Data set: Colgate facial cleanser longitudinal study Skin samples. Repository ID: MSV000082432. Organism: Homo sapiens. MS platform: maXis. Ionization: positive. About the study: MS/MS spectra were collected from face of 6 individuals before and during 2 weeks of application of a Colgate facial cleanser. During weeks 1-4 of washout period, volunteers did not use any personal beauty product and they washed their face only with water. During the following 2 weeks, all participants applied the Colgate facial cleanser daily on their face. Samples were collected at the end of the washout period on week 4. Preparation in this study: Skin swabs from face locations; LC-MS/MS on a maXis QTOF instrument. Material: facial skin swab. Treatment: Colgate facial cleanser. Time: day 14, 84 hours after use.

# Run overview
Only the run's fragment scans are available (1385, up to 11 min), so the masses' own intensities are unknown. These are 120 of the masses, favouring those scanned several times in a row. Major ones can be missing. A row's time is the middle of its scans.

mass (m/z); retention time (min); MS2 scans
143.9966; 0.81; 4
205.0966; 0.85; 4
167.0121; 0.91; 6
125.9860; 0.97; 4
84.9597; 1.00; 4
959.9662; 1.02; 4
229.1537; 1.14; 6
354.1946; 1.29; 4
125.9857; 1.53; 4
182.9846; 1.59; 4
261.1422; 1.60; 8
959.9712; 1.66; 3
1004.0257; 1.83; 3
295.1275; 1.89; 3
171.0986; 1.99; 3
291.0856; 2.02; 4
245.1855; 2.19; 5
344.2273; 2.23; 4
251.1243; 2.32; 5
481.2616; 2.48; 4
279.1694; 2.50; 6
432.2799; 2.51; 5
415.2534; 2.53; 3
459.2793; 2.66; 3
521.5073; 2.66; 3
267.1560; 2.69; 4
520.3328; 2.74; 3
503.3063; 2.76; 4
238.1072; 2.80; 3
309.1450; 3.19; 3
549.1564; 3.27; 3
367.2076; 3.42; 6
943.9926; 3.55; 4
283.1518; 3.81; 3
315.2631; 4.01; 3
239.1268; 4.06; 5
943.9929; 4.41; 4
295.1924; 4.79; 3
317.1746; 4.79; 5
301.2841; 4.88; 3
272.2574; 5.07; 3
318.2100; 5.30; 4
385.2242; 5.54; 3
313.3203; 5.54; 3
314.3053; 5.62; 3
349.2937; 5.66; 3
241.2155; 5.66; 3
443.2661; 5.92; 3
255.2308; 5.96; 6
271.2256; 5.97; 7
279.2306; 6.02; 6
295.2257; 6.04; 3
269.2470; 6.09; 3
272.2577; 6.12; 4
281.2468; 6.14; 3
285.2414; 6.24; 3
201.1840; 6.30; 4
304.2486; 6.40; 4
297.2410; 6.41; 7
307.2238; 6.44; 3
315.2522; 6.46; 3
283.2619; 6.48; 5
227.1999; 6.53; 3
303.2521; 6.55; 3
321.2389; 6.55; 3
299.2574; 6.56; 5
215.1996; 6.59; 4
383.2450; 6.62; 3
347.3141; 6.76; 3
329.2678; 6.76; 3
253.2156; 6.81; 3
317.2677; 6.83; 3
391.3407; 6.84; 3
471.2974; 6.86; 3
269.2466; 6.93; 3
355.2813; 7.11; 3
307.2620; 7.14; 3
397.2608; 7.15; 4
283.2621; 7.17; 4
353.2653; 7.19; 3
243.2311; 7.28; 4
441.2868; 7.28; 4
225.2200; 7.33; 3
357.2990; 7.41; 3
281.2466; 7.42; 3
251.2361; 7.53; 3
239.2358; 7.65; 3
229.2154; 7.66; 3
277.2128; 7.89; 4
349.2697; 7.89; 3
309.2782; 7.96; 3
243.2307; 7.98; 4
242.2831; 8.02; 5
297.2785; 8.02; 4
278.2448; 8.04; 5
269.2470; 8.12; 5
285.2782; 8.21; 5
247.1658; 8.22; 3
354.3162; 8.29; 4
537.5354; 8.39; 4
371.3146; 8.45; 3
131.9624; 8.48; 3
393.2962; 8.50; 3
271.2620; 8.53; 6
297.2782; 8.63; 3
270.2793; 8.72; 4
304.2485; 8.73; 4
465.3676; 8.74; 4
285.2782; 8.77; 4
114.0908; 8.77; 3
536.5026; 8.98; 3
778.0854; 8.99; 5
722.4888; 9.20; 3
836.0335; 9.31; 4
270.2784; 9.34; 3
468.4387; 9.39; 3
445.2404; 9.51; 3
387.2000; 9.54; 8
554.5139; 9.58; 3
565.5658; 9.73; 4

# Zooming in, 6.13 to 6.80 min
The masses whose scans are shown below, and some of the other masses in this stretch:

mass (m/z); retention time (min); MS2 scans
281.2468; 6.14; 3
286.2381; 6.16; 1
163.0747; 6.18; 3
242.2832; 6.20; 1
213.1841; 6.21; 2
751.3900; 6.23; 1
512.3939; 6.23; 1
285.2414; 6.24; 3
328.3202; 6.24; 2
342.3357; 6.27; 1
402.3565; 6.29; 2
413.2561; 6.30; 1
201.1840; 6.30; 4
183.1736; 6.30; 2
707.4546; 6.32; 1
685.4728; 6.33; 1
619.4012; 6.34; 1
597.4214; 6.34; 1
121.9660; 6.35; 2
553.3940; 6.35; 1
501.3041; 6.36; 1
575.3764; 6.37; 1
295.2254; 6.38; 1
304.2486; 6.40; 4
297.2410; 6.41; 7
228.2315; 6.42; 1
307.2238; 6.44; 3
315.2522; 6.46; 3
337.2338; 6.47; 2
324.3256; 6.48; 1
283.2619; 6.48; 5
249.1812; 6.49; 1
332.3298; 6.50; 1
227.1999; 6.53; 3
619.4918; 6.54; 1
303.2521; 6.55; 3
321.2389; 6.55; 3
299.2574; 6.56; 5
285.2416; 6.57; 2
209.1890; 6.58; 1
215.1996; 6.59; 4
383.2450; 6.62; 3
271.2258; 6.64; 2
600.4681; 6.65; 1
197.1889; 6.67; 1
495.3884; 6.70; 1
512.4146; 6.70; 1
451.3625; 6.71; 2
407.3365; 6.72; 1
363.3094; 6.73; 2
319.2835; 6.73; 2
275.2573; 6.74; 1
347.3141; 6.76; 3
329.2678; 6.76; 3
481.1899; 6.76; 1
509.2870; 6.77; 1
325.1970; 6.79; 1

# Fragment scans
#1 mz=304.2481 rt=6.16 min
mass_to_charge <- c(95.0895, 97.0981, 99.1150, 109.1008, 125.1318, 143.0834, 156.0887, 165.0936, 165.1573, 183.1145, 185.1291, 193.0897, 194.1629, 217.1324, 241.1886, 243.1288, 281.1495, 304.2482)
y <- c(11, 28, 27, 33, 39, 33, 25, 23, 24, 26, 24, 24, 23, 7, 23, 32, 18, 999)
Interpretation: Ion formula probably C16H34NO4+. This ion alone may not settle the call.

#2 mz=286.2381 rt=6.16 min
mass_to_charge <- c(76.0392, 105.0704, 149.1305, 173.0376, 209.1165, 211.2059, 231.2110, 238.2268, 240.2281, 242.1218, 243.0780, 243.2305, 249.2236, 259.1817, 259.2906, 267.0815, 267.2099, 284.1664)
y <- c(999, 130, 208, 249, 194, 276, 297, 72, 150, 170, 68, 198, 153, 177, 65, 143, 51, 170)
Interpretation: Precursor loses C2H5NO2 to 211.2059. By mass alone: 76.0392 C2H6NO2+. Ranked ion formulas (unconfirmed): C16H32NO3+ 0.43. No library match.

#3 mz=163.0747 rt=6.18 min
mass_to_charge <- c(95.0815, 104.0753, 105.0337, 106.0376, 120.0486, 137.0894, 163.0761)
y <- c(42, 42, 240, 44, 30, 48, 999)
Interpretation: Likely formula C10H10O2 ([M+H]+, ion C10H11O2+). This scan alone may not settle the call.
Ranked candidates for C10H10O2 [M+H]+:
Benzoylacetone, CC(=O)CC(=O)c1ccccc1, p=0.31
Allyl benzoate, C=CCOC(=O)c1ccccc1, p=0.06
cyclopropyl benzoate, O=C(OC1CC1)c1ccccc1, p=0.03
none of these, p=0.60

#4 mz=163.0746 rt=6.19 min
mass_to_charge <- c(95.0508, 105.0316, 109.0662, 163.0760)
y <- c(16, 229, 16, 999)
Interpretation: Ion formula probably C10H11O2+. This scan alone may not settle the call.

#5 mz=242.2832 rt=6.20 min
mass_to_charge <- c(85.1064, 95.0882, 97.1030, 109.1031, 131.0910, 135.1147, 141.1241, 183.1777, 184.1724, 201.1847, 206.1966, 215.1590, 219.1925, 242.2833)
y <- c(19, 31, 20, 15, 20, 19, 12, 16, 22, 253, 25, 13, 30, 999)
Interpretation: Ion formula probably C16H36N+. This scan alone may not settle the call.

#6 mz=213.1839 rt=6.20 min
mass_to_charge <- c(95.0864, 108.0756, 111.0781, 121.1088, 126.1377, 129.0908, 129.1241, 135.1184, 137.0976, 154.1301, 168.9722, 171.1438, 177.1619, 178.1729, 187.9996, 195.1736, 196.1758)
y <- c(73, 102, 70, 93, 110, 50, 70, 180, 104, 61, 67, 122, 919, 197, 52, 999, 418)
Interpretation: Precursor loses H2O to 195.1736, 2 H2O to 177.1619. The ion is C13H25O2+. This scan alone may not settle the call.

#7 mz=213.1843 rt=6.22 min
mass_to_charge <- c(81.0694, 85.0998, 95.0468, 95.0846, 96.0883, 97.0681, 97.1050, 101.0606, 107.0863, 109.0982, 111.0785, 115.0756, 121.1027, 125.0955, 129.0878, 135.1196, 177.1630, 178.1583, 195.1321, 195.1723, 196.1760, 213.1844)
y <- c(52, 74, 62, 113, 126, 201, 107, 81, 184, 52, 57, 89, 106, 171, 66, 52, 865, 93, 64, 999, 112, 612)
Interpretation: Precursor loses 2 H2O to 177.1630. The ion is C13H25O2+. This scan alone may not settle the call.

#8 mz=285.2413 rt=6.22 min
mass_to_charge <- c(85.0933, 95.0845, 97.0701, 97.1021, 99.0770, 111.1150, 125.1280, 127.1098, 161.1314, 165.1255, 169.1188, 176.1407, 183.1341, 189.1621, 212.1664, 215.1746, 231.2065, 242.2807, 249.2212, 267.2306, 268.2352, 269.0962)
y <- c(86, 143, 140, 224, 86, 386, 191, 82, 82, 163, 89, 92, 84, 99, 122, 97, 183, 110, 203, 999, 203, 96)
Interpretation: Precursor loses H2O to 267.2306, 2 H2O to 249.2212. Likely formula C17H32O3 ([M+H]+, ion C17H33O3+).

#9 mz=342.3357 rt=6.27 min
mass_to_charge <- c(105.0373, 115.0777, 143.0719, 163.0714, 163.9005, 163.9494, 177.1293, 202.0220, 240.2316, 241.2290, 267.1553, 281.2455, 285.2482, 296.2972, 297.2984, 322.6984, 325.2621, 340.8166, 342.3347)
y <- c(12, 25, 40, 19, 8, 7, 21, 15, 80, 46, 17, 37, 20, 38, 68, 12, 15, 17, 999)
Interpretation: Ion formula probably C21H44NO2+.

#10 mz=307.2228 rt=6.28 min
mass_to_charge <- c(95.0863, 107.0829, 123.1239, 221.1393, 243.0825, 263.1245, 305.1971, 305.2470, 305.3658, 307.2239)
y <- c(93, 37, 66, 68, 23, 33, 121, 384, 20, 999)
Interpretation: The ion is C17H32NaO3+. This ion alone may not settle the call.

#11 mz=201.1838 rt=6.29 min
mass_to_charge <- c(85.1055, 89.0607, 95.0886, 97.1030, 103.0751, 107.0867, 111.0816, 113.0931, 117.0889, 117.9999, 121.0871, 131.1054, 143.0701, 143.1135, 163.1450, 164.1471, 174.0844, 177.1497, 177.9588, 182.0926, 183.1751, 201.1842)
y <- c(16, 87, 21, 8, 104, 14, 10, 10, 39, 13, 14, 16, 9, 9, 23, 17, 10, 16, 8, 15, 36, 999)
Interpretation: Likely formula C12H24O2 ([M+H]+, ion C12H25O2+). This scan alone may not settle the call.

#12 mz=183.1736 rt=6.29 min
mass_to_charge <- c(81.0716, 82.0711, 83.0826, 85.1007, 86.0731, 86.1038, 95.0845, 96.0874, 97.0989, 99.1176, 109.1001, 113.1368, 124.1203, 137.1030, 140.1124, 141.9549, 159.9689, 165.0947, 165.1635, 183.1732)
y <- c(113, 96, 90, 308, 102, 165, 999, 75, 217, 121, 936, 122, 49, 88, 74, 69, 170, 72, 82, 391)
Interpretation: Likely formula C12H24O2 ([M+H-H2O]+, ion C12H23O+). This scan alone may not settle the call.
Ranked candidates for C12H24O2 [M+H-H2O]+:
Dodecanoic acid, CCCCCCCCCCCC(=O)O, p=0.23
none of these, p=0.77

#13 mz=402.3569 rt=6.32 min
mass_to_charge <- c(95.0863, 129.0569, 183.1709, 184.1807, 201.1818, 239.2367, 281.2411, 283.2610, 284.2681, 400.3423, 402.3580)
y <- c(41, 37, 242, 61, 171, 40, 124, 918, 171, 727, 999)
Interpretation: The ion is C23H48NO4+. This scan alone may not settle the call.

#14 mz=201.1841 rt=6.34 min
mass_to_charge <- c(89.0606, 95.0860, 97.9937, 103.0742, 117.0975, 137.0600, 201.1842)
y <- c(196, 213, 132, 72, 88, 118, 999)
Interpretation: Likely formula C12H24O2 ([M+H]+, ion C12H25O2+).
Ranked candidates for C12H24O2 [M+H]+:
Dodecanoic acid, CCCCCCCCCCCC(=O)O, p=0.45
Decyl acetate, CCCCCCCCCCOC(C)=O, p=0.16
Octyl butyrate, CCCCCCCCOC(=O)CCC, p=0.06
none of these, p=0.33

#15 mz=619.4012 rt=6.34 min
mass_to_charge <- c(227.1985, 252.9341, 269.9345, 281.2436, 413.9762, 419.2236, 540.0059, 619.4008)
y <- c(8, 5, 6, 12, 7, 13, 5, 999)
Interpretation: [M+Na]+ of C30H60O11; a weak lead is CCCCCCCCCCCC(=O)OCCOCCOCCOCCOCCOCCOCCOCCOCCO or something close to it.

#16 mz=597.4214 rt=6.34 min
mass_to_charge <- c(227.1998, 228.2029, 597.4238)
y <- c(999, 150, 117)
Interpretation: Appears at about the same time as scan 15, and together they fit one molecule, C30H60O11, as [M+Na]+ there and [M+H]+ here. That would make the ion C30H61O11+.

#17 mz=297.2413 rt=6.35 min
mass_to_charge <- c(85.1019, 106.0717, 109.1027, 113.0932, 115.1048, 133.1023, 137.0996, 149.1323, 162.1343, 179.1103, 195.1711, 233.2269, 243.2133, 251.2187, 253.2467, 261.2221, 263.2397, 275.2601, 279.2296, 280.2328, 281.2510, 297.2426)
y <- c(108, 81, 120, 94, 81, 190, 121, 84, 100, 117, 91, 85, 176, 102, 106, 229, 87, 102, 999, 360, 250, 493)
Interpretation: Precursor loses H2O to 279.2296. The ion is C18H33O3+.

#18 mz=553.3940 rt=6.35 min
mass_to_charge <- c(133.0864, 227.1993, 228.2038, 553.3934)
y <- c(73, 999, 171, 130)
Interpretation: The ion is C28H57O10+.

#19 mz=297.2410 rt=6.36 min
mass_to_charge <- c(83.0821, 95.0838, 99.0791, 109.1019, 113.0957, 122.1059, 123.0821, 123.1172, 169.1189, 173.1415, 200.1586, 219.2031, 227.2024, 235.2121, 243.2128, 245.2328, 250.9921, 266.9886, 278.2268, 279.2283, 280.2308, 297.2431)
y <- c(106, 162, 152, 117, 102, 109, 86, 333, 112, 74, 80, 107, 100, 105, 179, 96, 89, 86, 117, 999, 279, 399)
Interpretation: Ion formula probably C18H33O3+. This scan alone may not settle the call.

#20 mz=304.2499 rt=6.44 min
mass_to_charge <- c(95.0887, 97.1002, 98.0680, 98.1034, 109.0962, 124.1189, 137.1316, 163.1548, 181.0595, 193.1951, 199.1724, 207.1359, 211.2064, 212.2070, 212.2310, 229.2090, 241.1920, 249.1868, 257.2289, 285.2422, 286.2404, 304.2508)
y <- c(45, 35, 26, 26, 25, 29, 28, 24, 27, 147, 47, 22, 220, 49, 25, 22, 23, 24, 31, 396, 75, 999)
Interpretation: Precursor loses H2O to 286.2404. By mass alone: 97.1002 C7H13+. Formula: undetermined. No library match.

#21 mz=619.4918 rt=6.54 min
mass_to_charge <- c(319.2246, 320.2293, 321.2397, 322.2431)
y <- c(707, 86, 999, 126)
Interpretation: Ion formula probably C38H67O6+.

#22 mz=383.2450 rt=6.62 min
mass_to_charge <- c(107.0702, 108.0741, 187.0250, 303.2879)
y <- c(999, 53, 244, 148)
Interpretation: Precursor loses SO3 to 303.2879. Likely 2-(2-tetradecoxyethoxy)ethyl hydrogen sulfate, CCCCCCCCCCCCCCOCCOCCOS(=O)(=O)O or a close isomer (C18H38O6S, [M+H]+).

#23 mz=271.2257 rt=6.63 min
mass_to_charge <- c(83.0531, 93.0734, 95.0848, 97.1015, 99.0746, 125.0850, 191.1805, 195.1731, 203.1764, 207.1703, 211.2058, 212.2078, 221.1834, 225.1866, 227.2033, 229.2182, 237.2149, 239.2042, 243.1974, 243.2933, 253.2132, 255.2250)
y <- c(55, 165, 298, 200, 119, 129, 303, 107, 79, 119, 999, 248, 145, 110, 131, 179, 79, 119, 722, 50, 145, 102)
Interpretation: Precursor loses C2H4O2 to 211.2058. Ion formula probably C16H31O3+.

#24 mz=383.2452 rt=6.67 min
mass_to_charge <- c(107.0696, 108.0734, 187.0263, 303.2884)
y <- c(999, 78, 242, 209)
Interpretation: Precursor loses SO3 to 303.2884. Likely 2-(2-tetradecoxyethoxy)ethyl hydrogen sulfate, CCCCCCCCCCCCCCOCCOCCOS(=O)(=O)O or a close isomer (C18H38O6S, [M+H]+).

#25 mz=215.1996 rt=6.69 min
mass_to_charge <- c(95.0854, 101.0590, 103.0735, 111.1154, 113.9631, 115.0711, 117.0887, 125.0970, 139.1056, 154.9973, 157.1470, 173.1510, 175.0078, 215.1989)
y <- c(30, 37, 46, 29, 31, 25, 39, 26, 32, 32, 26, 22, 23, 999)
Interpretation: Likely formula C13H26O2 ([M+H]+, ion C13H27O2+).

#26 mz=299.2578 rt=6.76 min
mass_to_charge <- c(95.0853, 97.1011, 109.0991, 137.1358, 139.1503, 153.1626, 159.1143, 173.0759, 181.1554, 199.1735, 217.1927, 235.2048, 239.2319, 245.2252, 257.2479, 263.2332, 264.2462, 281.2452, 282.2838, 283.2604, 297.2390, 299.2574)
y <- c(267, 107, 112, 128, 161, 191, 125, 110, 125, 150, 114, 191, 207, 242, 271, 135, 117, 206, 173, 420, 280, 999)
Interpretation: Precursor loses C2H2O to 257.2479, 3 H2O to 245.2252. The ion is C18H35O3+.

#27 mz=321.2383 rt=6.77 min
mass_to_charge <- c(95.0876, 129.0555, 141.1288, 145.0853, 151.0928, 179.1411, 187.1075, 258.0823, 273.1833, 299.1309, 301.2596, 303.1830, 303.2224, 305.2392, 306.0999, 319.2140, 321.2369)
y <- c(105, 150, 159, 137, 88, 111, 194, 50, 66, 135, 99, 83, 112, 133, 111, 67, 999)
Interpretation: The ion is C18H34NaO3+. This ion alone may not settle the call.

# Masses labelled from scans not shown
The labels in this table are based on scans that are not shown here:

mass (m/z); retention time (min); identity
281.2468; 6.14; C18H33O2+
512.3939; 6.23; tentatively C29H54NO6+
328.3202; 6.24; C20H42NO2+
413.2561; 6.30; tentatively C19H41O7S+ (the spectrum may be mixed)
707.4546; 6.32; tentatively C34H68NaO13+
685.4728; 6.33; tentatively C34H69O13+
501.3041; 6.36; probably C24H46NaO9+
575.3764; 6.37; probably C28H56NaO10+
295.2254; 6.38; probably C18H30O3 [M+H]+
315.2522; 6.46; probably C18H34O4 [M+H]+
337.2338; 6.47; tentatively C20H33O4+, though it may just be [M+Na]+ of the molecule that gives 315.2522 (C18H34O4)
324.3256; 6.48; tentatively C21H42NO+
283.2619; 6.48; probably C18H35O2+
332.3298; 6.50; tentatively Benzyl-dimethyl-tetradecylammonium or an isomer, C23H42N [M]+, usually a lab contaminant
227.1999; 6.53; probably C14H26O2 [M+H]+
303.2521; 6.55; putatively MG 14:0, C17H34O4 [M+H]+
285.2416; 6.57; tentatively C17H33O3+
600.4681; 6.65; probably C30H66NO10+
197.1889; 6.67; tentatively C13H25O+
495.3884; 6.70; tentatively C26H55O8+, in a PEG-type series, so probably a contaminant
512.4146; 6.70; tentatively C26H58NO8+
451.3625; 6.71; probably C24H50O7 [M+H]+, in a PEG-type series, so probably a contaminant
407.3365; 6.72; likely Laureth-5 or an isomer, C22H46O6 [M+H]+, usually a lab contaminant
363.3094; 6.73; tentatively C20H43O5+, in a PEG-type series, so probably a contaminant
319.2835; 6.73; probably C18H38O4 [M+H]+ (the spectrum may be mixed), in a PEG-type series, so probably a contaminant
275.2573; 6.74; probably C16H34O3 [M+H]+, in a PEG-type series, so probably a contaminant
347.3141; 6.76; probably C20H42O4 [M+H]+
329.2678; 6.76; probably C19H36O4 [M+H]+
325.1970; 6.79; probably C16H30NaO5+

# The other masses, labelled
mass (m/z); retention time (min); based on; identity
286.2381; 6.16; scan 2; unknown
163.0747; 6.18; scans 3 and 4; probably C10H10O2 [M+H]+
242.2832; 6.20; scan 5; tentatively C16H36N+
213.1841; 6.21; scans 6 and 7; probably C13H25O2+
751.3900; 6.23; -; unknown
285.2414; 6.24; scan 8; probably C17H32O3 [M+H]+
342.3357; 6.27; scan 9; tentatively C21H44NO2+
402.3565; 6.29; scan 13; probably C23H48NO4+
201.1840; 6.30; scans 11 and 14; probably C12H24O2 [M+H]+
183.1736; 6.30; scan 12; probably C12H24O2 [M+H-H2O]+
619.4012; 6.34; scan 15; tentatively CCCCCCCCCCCC(=O)OCCOCCOCCOCCOCCOCCOCCOCCOCCO or an isomer, C30H60O11 [M+Na]+, usually a lab contaminant
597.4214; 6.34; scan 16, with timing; probably [M+H]+ of the molecule that gives 619.4012 (tentatively CCCCCCCCCCCC(=O)OCCOCCOCCOCCOCCOCCOCCOCCOCCO or an isomer), usually a lab contaminant
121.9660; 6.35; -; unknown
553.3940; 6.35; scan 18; C28H57O10+
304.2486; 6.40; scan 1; tentatively C16H34NO4+
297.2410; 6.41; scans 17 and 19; probably C18H33O3+
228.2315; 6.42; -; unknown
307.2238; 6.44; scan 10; probably C17H32NaO3+
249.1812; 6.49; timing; probably [M+Na]+ of the molecule that gives 227.1999 (C14H26O2)
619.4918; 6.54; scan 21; tentatively C38H67O6+
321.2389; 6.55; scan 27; probably C18H34NaO3+
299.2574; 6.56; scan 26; probably C18H35O3+
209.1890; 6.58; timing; probably [M+H-H2O]+ of the molecule that gives 227.1999 (C14H26O2)
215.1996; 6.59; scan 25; probably C13H26O2 [M+H]+
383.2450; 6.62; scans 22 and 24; likely 2-(2-tetradecoxyethoxy)ethyl hydrogen sulfate or an isomer, C18H38O6S [M+H]+, usually a lab contaminant
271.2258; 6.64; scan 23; tentatively C16H31O3+
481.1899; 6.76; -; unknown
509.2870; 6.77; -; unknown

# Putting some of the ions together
- At 6.34 min, 2 masses probably come from one molecule, tentatively CCCCCCCCCCCC(=O)OCCOCCOCCOCCOCCOCCOCCOCCOCCO or an isomer (C30H60O11), usually a lab contaminant: 619.4012 [M+Na]+ and 597.4214 [M+H]+.
- At 6.53 min, 3 masses probably come from one molecule, C14H26O2: 227.1999 [M+H]+, 249.1812 [M+Na]+ and 209.1890 [M+H-H2O]+.